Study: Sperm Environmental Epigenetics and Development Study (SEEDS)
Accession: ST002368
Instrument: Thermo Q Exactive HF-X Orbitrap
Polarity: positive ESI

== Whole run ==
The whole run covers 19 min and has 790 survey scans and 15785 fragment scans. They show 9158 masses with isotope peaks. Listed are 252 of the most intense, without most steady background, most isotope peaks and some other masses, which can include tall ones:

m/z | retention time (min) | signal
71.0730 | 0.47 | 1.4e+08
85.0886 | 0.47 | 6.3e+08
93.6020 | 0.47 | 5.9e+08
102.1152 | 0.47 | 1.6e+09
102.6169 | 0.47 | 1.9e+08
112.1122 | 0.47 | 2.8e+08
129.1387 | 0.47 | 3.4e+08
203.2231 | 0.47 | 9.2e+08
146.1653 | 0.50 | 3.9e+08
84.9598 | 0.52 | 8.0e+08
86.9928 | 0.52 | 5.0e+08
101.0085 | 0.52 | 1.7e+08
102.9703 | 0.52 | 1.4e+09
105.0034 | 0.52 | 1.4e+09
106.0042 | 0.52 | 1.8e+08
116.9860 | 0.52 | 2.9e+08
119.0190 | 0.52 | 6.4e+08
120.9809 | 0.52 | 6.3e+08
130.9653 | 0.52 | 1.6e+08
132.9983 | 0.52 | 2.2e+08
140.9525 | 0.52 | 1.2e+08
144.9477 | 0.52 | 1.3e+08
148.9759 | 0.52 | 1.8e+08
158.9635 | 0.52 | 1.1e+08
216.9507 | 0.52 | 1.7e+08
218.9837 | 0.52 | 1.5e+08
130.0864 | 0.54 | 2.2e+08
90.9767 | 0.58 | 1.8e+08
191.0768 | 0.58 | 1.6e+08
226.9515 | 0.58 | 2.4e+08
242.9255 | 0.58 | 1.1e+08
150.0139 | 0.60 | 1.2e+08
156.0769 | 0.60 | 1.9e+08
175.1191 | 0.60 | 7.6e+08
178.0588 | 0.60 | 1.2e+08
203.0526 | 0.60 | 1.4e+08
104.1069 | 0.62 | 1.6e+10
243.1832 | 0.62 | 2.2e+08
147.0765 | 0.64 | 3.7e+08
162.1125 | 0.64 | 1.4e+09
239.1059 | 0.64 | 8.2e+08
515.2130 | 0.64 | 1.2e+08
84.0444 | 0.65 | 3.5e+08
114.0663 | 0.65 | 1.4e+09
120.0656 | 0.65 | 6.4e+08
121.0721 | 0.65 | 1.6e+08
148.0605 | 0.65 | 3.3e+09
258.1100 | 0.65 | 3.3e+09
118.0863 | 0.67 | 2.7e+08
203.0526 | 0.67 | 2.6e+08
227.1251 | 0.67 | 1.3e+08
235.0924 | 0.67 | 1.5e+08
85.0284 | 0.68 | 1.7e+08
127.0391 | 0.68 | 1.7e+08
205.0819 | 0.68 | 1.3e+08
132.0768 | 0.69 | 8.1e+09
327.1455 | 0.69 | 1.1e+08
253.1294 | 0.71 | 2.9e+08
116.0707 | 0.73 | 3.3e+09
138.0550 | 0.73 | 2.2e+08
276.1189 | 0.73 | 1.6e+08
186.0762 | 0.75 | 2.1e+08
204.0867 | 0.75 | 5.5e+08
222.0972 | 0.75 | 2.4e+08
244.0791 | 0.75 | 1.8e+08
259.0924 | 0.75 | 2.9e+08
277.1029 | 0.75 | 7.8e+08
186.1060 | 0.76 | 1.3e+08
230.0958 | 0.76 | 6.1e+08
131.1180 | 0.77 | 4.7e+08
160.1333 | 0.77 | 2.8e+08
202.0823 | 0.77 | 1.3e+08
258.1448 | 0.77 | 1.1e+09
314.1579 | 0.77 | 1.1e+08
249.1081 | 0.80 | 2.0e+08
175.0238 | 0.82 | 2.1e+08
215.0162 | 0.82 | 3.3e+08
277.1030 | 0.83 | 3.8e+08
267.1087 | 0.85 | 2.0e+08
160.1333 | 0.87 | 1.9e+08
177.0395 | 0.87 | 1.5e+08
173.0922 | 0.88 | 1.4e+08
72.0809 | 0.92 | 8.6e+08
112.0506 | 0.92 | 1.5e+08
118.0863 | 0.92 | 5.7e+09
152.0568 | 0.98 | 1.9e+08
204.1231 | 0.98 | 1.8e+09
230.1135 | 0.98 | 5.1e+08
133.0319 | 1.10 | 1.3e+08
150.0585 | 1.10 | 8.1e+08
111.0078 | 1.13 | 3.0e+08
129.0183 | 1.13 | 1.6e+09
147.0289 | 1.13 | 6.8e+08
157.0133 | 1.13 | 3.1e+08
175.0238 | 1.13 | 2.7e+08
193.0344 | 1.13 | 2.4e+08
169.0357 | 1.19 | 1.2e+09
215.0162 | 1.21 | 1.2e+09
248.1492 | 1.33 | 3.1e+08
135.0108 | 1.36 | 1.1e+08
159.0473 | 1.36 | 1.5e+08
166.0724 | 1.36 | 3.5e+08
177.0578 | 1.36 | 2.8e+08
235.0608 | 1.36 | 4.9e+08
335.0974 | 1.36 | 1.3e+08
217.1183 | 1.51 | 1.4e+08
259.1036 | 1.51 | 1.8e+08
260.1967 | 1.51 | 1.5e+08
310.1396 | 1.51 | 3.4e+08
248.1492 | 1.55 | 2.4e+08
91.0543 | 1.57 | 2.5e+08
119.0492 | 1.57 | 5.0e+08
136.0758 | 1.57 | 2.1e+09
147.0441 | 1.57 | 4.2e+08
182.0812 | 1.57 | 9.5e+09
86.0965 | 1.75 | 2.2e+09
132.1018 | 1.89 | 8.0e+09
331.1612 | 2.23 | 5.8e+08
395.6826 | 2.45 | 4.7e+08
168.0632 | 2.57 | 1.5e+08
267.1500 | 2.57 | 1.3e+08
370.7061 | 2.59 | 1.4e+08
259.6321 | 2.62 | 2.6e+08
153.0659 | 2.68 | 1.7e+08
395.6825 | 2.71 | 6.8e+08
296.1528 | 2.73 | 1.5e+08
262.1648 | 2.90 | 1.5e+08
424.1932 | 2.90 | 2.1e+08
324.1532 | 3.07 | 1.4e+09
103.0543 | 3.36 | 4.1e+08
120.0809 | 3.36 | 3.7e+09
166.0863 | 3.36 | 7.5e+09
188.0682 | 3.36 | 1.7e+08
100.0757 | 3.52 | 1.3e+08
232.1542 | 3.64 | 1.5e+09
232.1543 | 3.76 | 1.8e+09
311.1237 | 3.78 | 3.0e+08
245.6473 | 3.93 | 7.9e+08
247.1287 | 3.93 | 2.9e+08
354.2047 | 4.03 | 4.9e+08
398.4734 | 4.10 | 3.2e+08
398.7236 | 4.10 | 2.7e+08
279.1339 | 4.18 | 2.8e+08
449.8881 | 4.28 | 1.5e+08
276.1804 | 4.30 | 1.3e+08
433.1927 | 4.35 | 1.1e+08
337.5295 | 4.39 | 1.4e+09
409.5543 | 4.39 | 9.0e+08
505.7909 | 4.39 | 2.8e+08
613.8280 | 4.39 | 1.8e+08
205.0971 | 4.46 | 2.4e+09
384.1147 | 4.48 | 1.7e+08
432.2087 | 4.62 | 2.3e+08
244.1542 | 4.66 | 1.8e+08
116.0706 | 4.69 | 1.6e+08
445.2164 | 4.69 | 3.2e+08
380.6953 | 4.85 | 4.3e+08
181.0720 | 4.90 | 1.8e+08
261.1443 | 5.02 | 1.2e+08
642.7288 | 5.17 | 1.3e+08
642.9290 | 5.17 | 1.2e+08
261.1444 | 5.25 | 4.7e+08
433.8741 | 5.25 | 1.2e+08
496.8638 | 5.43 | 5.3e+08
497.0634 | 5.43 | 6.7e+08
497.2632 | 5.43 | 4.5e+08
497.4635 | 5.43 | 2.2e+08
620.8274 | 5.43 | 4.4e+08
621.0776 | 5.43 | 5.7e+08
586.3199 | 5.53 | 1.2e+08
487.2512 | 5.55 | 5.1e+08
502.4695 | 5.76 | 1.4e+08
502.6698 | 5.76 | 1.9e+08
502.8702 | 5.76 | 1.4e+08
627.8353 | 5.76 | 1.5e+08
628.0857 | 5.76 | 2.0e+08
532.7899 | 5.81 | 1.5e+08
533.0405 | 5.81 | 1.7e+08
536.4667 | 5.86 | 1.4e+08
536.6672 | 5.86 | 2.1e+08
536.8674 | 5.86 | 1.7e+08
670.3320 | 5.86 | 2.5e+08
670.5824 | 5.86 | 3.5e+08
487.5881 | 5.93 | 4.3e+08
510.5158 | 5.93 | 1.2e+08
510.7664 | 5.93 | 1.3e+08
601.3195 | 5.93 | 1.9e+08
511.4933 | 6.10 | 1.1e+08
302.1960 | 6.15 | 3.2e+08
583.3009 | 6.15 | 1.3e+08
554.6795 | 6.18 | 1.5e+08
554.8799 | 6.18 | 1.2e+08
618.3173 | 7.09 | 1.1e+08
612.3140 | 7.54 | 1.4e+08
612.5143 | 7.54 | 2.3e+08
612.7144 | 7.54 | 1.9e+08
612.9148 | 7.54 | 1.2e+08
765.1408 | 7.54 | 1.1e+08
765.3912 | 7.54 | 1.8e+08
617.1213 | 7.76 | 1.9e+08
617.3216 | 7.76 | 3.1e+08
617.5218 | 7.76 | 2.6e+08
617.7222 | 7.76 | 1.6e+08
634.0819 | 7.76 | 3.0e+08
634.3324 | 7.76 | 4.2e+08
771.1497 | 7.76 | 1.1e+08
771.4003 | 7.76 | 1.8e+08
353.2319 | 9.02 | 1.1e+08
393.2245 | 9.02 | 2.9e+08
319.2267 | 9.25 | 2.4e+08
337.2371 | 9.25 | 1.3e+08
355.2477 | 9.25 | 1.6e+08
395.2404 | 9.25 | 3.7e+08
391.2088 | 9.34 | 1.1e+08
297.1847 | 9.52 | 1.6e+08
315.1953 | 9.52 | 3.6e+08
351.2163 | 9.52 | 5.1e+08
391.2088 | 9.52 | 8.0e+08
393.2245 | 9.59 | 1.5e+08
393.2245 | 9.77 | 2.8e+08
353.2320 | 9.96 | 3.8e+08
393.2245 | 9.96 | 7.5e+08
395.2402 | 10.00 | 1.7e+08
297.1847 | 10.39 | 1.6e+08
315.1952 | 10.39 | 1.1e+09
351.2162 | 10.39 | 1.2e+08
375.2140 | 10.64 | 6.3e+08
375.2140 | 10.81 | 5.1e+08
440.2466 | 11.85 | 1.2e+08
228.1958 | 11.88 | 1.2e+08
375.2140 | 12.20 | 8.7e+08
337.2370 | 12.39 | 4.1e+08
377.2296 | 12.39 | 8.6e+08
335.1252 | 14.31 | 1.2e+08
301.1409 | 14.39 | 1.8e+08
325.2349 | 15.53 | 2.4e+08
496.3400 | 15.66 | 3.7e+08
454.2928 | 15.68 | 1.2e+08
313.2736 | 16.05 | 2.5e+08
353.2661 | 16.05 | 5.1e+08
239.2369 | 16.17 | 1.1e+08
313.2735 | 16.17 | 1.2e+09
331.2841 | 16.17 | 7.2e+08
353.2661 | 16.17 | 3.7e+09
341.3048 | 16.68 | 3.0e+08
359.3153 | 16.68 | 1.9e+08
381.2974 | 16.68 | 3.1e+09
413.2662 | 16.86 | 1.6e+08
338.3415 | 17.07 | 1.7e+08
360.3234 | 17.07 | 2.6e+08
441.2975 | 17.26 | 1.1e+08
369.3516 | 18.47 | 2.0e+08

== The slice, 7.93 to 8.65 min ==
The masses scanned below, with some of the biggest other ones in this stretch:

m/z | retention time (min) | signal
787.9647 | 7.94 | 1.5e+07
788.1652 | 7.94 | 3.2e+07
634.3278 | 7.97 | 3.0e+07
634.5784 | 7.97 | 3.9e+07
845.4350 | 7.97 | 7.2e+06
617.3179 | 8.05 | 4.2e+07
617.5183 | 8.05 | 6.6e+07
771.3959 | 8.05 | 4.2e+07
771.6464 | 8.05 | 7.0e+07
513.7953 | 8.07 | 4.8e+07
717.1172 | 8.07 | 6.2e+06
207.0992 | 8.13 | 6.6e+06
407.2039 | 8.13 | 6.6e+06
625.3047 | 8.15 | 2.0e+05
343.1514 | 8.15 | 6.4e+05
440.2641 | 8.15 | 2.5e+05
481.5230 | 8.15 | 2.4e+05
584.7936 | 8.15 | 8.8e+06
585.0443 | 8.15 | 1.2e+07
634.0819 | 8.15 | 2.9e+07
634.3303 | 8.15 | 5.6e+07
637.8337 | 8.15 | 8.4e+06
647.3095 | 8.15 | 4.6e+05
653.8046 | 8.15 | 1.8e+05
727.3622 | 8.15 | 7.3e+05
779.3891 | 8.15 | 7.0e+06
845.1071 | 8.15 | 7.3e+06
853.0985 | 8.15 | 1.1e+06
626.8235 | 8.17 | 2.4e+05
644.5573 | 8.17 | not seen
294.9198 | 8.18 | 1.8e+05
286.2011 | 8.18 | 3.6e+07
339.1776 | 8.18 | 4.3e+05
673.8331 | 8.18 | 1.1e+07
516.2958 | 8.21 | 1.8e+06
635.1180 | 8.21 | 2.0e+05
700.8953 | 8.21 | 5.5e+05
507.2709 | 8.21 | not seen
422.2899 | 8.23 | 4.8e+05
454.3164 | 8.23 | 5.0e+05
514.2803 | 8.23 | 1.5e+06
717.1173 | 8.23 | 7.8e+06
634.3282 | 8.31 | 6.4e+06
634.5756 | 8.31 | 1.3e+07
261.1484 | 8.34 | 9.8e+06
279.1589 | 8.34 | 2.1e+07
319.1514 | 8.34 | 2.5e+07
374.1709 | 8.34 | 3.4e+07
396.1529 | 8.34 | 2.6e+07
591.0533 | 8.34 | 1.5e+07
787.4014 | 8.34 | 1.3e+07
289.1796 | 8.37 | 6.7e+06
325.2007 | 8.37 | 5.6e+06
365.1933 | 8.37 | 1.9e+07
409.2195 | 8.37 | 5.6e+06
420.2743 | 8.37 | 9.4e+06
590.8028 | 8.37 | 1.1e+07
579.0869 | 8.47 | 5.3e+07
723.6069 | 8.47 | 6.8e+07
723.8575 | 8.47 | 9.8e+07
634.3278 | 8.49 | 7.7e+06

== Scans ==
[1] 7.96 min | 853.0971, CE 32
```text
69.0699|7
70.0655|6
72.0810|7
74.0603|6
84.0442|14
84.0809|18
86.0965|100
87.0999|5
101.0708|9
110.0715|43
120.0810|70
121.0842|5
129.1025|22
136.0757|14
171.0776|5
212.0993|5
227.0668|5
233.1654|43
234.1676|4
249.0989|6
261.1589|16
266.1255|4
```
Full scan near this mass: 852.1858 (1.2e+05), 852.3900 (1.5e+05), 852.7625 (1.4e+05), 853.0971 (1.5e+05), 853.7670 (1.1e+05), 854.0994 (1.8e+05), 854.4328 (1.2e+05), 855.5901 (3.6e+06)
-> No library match. Formula: undetermined. By mass alone: 136.0757 C8H10NO+, 129.1025 C6H13N2O+, 120.0810 C8H10N+, 110.0715 C5H8N3+, 101.0708 C4H9N2O+, 86.0965 C5H12N+, 84.0809 C5H10N+, 84.0442 C4H6NO+, 74.0603 C3H8NO+, 72.0810 C4H10N+, 70.0655 C4H8N+, 69.0699 C5H9+. Possible markers: 120.0810 (phenylalanine immonium), 110.0715 (histidine immonium), 86.0965 (leucine or isoleucine immonium). The spectrum may be mixed.

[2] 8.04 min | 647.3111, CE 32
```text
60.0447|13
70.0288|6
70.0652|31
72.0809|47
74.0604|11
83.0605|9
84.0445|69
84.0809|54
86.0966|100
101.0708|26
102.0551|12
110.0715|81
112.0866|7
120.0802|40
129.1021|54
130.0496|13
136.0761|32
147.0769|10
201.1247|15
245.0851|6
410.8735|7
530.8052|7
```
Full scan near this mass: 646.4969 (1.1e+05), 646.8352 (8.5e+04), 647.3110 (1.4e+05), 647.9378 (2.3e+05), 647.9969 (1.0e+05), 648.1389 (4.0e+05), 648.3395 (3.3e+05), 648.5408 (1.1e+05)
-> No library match. Formula: undetermined. By mass alone: 147.0769 C5H11N2O3+, 136.0761 C8H10NO+, 130.0496 C5H8NO3+, 129.1021 C6H13N2O+, 112.0866 C5H10N3+, 110.0715 C5H8N3+, 102.0551 C4H8NO2+, 101.0708 C4H9N2O+, 86.0966 C5H12N+, 84.0809 C5H10N+, 84.0445 C4H6NO+, 83.0605 C4H7N2+, 74.0604 C3H8NO+, 72.0809 C4H10N+, 70.0652 C4H8N+, 70.0288 C3H4NO+, 60.0447 C2H6NO+. Possible markers: 136.0761 (tyrosine immonium), 110.0715 (histidine immonium), 86.0966 (leucine or isoleucine immonium). The spectrum may be mixed.

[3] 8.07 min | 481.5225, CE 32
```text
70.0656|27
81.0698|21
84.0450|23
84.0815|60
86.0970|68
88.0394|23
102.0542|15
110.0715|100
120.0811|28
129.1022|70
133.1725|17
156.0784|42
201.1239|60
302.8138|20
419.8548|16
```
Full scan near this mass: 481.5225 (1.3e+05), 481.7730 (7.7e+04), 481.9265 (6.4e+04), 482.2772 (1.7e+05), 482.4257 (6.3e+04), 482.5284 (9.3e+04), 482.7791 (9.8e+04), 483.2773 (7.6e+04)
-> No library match. Formula: undetermined. By mass alone: 129.1022 C6H13N2O+, 120.0811 C8H10N+, 110.0715 C5H8N3+, 88.0394 C3H6NO2+, 86.0970 C5H12N+, 84.0450 C4H6NO+, 81.0698 C6H9+, 70.0656 C4H8N+. Possible markers: 120.0811 (phenylalanine immonium), 110.0715 (histidine immonium), 86.0970 (leucine or isoleucine immonium). The spectrum may be mixed.

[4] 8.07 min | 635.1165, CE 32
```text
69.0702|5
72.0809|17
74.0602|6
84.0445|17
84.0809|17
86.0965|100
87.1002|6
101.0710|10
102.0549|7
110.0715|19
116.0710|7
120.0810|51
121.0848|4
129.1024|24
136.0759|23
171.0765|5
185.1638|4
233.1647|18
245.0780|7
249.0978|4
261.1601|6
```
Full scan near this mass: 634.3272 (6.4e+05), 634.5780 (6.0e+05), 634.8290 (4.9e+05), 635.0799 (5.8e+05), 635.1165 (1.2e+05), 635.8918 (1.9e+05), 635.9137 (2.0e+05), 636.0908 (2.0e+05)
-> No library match. Formula: undetermined. By mass alone: 136.0759 C8H10NO+, 129.1024 C6H13N2O+, 120.0810 C8H10N+, 116.0710 C5H10NO2+, 110.0715 C5H8N3+, 102.0549 C4H8NO2+, 101.0710 C4H9N2O+, 86.0965 C5H12N+, 84.0809 C5H10N+, 84.0445 C4H6NO+, 74.0602 C3H8NO+, 72.0809 C4H10N+. Possible markers: 136.0759 (tyrosine immonium), 120.0810 (phenylalanine immonium), 110.0715 (histidine immonium). The spectrum may be mixed.

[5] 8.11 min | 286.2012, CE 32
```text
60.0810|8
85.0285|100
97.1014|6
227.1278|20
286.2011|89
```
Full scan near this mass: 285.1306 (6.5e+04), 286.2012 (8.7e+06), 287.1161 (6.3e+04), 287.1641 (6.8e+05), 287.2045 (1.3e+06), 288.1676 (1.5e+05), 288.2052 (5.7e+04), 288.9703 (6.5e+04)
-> Composition C15H28NO4+; not identified further. Likely class: Fatty Acyls.
Fragment ions: m/z 286.2011 C15H28NO4+ precursor; m/z 227.1278 C12H19O4+ (loss of C3H9N); m/z 97.1014 C7H13+; m/z 85.0285 C4H5O2+; m/z 60.0810 C3H10N+

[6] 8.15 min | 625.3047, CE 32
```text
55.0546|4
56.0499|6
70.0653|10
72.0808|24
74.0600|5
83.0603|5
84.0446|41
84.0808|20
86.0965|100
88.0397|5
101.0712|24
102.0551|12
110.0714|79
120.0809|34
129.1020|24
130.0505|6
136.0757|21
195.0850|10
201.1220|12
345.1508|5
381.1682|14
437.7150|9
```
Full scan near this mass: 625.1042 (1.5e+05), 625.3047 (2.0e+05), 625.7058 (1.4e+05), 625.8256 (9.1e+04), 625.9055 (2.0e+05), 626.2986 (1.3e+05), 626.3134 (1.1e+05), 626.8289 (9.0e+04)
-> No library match. Formula: undetermined. By mass alone: 136.0757 C8H10NO+, 130.0505 C5H8NO3+, 129.1020 C6H13N2O+, 120.0809 C8H10N+, 110.0714 C5H8N3+, 102.0551 C4H8NO2+, 101.0712 C4H9N2O+, 88.0397 C3H6NO2+, 86.0965 C5H12N+, 84.0808 C5H10N+, 84.0446 C4H6NO+, 83.0603 C4H7N2+, 72.0808 C4H10N+, 70.0653 C4H8N+, 56.0499 C3H6N+. Possible markers: 136.0757 (tyrosine immonium), 120.0809 (phenylalanine immonium), 110.0714 (histidine immonium). The spectrum may be mixed.

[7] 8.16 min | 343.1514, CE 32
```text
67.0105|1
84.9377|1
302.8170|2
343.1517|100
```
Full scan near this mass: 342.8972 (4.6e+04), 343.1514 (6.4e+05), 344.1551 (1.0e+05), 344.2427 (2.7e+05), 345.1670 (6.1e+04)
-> Best ion formula, uncertain: C18H24NaO5+. This ion alone may not settle the call.

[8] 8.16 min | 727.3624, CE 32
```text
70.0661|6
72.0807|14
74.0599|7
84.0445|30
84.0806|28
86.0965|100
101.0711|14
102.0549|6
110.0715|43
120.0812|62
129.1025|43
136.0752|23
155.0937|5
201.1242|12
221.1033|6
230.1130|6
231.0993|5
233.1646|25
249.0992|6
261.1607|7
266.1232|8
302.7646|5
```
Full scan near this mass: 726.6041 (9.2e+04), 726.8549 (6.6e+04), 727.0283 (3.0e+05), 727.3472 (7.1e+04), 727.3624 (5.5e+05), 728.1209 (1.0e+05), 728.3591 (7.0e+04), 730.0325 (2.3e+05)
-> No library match. Formula: undetermined. By mass alone: 129.1025 C6H13N2O+, 120.0812 C8H10N+, 110.0715 C5H8N3+, 102.0549 C4H8NO2+, 101.0711 C4H9N2O+, 86.0965 C5H12N+, 84.0806 C5H10N+, 84.0445 C4H6NO+, 74.0599 C3H8NO+, 72.0807 C4H10N+. Possible markers: 120.0812 (phenylalanine immonium), 110.0715 (histidine immonium), 86.0965 (leucine or isoleucine immonium).

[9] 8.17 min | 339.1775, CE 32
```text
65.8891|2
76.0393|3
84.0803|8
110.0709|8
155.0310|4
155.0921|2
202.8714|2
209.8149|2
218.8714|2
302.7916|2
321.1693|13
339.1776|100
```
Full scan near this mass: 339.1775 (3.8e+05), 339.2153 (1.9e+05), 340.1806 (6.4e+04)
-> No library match. Formula: undetermined. By mass alone: 110.0709 C5H8N3+, 84.0803 C5H10N+, 76.0393 C2H6NO2+. Possible markers: 110.0709 (histidine immonium), 84.0803 (lysine or pipecolate immonium).

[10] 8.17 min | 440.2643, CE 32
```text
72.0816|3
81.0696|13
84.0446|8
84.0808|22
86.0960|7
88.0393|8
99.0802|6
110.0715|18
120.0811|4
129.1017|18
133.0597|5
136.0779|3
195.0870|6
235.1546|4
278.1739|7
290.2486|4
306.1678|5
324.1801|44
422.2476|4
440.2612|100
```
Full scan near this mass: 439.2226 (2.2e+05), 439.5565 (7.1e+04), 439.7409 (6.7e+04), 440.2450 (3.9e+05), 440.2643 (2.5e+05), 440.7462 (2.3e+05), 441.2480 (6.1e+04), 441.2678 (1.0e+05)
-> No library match. Formula: undetermined. By mass alone: 120.0811 C8H10N+, 110.0715 C5H8N3+, 99.0802 C6H11O+, 88.0393 C3H6NO2+, 86.0960 C5H12N+, 84.0808 C5H10N+, 84.0446 C4H6NO+, 81.0696 C6H9+. Possible markers: 110.0715 (histidine immonium), 86.0960 (leucine or isoleucine immonium), 84.0808 (lysine or pipecolate immonium). The spectrum may be mixed.

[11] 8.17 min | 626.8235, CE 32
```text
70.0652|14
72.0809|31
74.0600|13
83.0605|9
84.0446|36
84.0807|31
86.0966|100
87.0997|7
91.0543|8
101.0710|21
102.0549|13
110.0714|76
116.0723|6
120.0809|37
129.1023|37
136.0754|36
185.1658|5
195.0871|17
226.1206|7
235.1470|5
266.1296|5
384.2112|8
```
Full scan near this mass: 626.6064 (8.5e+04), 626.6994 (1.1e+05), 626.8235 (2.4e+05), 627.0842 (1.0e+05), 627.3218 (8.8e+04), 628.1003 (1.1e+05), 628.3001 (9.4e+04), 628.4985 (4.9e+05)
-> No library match. Formula: undetermined. By mass alone: 136.0754 C8H10NO+, 129.1023 C6H13N2O+, 120.0809 C8H10N+, 110.0714 C5H8N3+, 102.0549 C4H8NO2+, 101.0710 C4H9N2O+, 91.0543 C7H7+, 86.0966 C5H12N+, 84.0807 C5H10N+, 84.0446 C4H6NO+, 83.0605 C4H7N2+, 74.0600 C3H8NO+, 72.0809 C4H10N+, 70.0652 C4H8N+. Possible markers: 136.0754 (tyrosine immonium), 120.0809 (phenylalanine immonium), 110.0714 (histidine immonium). The spectrum may be mixed.

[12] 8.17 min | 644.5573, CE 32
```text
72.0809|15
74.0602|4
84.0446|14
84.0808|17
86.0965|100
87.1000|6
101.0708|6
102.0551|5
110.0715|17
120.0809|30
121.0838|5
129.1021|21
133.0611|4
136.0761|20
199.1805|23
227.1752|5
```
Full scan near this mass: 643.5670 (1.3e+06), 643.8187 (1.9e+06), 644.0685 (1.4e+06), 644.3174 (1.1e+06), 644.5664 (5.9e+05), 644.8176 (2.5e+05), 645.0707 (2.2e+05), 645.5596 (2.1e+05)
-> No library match. Formula candidates: C36H74N3O6+ 0.21. By mass alone: 136.0761 C8H10NO+, 129.1021 C6H13N2O+, 120.0809 C8H10N+, 110.0715 C5H8N3+, 102.0551 C4H8NO2+, 101.0708 C4H9N2O+, 86.0965 C5H12N+, 84.0808 C5H10N+, 84.0446 C4H6NO+, 72.0809 C4H10N+. Possible markers: 136.0761 (tyrosine immonium), 120.0809 (phenylalanine immonium), 110.0715 (histidine immonium).

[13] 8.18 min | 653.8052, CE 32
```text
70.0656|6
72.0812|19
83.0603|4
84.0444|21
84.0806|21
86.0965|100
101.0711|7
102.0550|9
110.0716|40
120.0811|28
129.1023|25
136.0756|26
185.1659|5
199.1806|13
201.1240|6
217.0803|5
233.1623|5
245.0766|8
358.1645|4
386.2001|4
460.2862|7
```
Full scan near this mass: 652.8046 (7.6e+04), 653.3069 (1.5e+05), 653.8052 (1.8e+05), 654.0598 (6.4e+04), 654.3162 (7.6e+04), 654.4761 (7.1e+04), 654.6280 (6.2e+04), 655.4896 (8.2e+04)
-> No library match. Formula: undetermined. By mass alone: 136.0756 C8H10NO+, 129.1023 C6H13N2O+, 120.0811 C8H10N+, 110.0716 C5H8N3+, 102.0550 C4H8NO2+, 101.0711 C4H9N2O+, 86.0965 C5H12N+, 84.0806 C5H10N+, 84.0444 C4H6NO+, 72.0812 C4H10N+, 70.0656 C4H8N+. Possible markers: 136.0756 (tyrosine immonium), 120.0811 (phenylalanine immonium), 110.0716 (histidine immonium). The spectrum may be mixed.

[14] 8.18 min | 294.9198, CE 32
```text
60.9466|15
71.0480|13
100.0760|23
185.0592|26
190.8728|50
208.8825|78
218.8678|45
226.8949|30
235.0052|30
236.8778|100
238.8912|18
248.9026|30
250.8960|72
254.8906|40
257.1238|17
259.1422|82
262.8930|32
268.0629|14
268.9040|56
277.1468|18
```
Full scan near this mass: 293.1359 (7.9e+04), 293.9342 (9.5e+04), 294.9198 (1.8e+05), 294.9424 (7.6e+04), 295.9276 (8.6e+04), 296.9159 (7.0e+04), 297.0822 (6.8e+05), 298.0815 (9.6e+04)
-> Reads as inorganic or metal-containing ion.

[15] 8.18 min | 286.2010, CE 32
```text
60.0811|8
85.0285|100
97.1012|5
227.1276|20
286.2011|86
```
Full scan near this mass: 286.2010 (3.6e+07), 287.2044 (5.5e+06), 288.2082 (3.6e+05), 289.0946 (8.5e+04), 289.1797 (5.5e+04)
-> Composition C15H28NO4+; not identified further. Likely class: Fatty Acyls.
Fragment ions: m/z 286.2011 C15H28NO4+ precursor; m/z 227.1276 C12H19O4+ (loss of C3H9N); m/z 97.1012 C7H13+; m/z 85.0285 C4H5O2+; m/z 60.0811 C3H10N+

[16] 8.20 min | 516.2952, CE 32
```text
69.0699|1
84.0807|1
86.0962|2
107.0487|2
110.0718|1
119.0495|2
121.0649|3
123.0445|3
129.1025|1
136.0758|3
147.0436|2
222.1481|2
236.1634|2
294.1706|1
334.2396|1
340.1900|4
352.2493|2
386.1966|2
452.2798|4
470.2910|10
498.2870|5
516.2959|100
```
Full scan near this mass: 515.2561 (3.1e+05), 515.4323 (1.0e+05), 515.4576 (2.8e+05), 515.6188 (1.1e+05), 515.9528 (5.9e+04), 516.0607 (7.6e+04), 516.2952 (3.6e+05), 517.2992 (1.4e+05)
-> Likely formula C29H41NO7 ([M+H]+, ion C29H42NO7+).
Fragment ions: m/z 516.2959 C29H42NO7+ precursor; m/z 498.2870 C29H40NO6+ (loss of H2O); m/z 470.2910 C28H40NO5+ (loss of CH2O2); m/z 452.2798 C28H38NO4+ (loss of CH2O2 + H2O); m/z 386.1966 C22H28NO5+; m/z 352.2493 C20H34NO4+; m/z 340.1900 C21H26NO3+; m/z 294.1706 C16H24NO4+; m/z 222.1481 C13H20NO2+; m/z 147.0436 C9H7O2+; m/z 136.0758 C8H10NO+; m/z 123.0445 C7H7O2+; m/z 121.0649 C8H9O+; m/z 119.0495 C8H7O+; m/z 107.0487 C7H7O+; m/z 86.0962 C5H12N+; m/z 84.0807 C5H10N+; m/z 69.0699 C5H9+

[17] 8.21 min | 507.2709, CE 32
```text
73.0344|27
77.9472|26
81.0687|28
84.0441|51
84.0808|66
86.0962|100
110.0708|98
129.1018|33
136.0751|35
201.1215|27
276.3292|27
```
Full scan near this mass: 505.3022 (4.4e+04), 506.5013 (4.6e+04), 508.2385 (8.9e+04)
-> Best ion formula, uncertain: C26H39N2O8+. This ion alone may not settle the call.
Fragment ions: m/z 136.0751 C8H10NO+; m/z 129.1018 C6H13N2O+; m/z 86.0962 C5H12N+; m/z 84.0808 C5H10N+; m/z 84.0441 C4H6NO+

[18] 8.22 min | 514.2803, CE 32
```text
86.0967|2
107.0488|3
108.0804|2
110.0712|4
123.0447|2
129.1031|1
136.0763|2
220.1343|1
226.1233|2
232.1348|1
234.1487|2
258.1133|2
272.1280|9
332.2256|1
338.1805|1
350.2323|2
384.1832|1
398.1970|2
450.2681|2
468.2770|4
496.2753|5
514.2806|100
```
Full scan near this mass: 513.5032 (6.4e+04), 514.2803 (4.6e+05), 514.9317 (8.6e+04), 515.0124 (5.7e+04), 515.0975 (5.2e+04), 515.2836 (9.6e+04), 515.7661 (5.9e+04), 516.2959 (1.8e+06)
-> Composition C29H40NO7+; not identified further.
Fragment ions: m/z 514.2806 C29H40NO7+ precursor; m/z 398.1970 C23H28NO5+; m/z 350.2323 C20H32NO4+; m/z 272.1280 C16H18NO3+; m/z 258.1133 C15H16NO3+; m/z 234.1487 C14H20NO2+; m/z 226.1233 C15H16NO+; m/z 220.1343 C13H18NO2+; m/z 136.0763 C8H10NO+; m/z 123.0447 C7H7O2+; m/z 108.0804 C7H10N+; m/z 107.0488 C7H7O+; m/z 86.0967 C5H12N+

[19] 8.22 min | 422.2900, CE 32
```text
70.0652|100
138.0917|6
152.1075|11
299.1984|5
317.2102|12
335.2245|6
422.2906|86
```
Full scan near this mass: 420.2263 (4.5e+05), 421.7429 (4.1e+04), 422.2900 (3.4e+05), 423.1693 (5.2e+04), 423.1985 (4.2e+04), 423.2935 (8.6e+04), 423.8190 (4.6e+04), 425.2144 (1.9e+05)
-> Best ion formula, uncertain: C24H40NO5+. A better scan would help confirm this.
Fragment ions: m/z 422.2906 C24H40NO5+ precursor; m/z 317.2102 C20H29O3+; m/z 152.1075 C9H14NO+; m/z 138.0917 C8H12NO+; m/z 70.0652 C4H8N+

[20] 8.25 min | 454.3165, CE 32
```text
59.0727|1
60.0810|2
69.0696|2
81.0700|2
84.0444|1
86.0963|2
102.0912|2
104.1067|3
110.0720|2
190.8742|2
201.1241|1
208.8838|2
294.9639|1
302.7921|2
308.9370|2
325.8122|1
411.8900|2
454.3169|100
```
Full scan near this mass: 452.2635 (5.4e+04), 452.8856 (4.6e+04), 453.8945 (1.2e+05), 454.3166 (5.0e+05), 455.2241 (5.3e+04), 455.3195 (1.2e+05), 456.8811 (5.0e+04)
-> Likely formula C25H44NO6 ([M]+, ion C25H44NO6+). A better scan would help confirm this.
Fragment ions: m/z 454.3169 C25H44NO6+ precursor; m/z 104.1067 C5H14NO+; m/z 102.0912 C5H12NO+; m/z 86.0963 C5H12N+; m/z 84.0444 C4H6NO+; m/z 81.0700 C6H9+; m/z 69.0696 C5H9+; m/z 60.0810 C3H10N+

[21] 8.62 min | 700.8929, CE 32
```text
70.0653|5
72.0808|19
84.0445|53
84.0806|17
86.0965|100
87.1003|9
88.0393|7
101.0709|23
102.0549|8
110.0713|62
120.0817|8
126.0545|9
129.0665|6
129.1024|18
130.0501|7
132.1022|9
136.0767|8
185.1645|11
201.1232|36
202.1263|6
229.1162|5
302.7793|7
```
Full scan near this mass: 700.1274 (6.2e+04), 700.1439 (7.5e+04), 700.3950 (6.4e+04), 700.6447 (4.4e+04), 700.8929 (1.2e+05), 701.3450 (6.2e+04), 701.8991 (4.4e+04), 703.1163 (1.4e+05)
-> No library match. Formula: undetermined. By mass alone: 132.1022 C6H14NO2+, 130.0501 C5H8NO3+, 129.1024 C6H13N2O+, 129.0665 C5H9N2O2+, 110.0713 C5H8N3+, 102.0549 C4H8NO2+, 101.0709 C4H9N2O+, 88.0393 C3H6NO2+, 86.0965 C5H12N+, 84.0806 C5H10N+, 84.0445 C4H6NO+, 72.0808 C4H10N+, 70.0653 C4H8N+. Possible markers: 110.0713 (histidine immonium), 86.0965 (leucine or isoleucine immonium), 84.0806 (lysine or pipecolate immonium). The spectrum may be mixed.

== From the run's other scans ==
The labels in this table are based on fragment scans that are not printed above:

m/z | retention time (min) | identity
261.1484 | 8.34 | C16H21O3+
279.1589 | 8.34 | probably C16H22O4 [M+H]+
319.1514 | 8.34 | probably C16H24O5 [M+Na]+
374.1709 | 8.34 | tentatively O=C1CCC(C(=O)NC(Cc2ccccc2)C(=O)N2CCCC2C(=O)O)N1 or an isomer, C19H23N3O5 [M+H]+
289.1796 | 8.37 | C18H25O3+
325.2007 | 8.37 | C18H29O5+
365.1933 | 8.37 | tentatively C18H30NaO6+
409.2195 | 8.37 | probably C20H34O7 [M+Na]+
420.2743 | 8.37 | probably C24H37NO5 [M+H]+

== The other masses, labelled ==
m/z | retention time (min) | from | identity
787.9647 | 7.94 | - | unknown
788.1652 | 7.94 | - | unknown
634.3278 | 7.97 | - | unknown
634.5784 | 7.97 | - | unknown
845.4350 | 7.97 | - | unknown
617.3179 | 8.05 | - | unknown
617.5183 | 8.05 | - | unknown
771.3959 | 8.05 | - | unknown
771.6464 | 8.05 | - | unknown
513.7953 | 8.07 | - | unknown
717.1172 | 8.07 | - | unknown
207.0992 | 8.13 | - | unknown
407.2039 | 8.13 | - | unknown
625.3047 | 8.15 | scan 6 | unknown
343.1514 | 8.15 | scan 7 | tentatively C18H24NaO5+
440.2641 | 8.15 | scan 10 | unknown
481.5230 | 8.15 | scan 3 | unknown
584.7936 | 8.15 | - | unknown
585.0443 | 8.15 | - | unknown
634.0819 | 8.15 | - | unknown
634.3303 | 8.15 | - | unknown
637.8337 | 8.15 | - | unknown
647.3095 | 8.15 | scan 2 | unknown
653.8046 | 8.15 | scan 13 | unknown
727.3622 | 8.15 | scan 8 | unknown
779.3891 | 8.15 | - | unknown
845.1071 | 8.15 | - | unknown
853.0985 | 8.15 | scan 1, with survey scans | probably an isotope peak of 852.4340
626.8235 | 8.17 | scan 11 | unknown
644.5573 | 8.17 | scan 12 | unknown
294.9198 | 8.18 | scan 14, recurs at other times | probably an inorganic or metal-containing ion (perhaps background, or a peak's tail)
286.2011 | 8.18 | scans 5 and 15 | C15H28NO4+
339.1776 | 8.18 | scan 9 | unknown
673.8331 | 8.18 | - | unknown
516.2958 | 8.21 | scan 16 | probably C29H41NO7 [M+H]+
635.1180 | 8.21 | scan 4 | unknown
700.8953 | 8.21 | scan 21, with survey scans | probably an isotope peak of 699.8914
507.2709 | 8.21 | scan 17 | tentatively C26H39N2O8+ (not in the survey scan, so doubtful)
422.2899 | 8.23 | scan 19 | tentatively C24H40NO5+
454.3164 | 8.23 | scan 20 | probably C25H44NO6 [M]+
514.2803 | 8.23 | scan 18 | C29H40NO7+
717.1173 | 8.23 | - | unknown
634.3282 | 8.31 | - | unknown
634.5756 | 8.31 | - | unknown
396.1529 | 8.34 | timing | probably [M+Na]+ of the molecule that gives 374.1709 (C19H23N3O5)
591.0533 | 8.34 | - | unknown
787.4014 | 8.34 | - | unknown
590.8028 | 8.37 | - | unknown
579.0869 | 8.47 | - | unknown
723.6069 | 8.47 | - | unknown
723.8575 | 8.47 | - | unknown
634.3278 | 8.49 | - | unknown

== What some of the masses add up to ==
- At 8.34 min, 2 masses probably come from one molecule, tentatively O=C1CCC(C(=O)NC(Cc2ccccc2)C(=O)N2CCCC2C(=O)O)N1 or an isomer (C19H23N3O5): 374.1709 [M+H]+ and 396.1529 [M+Na]+.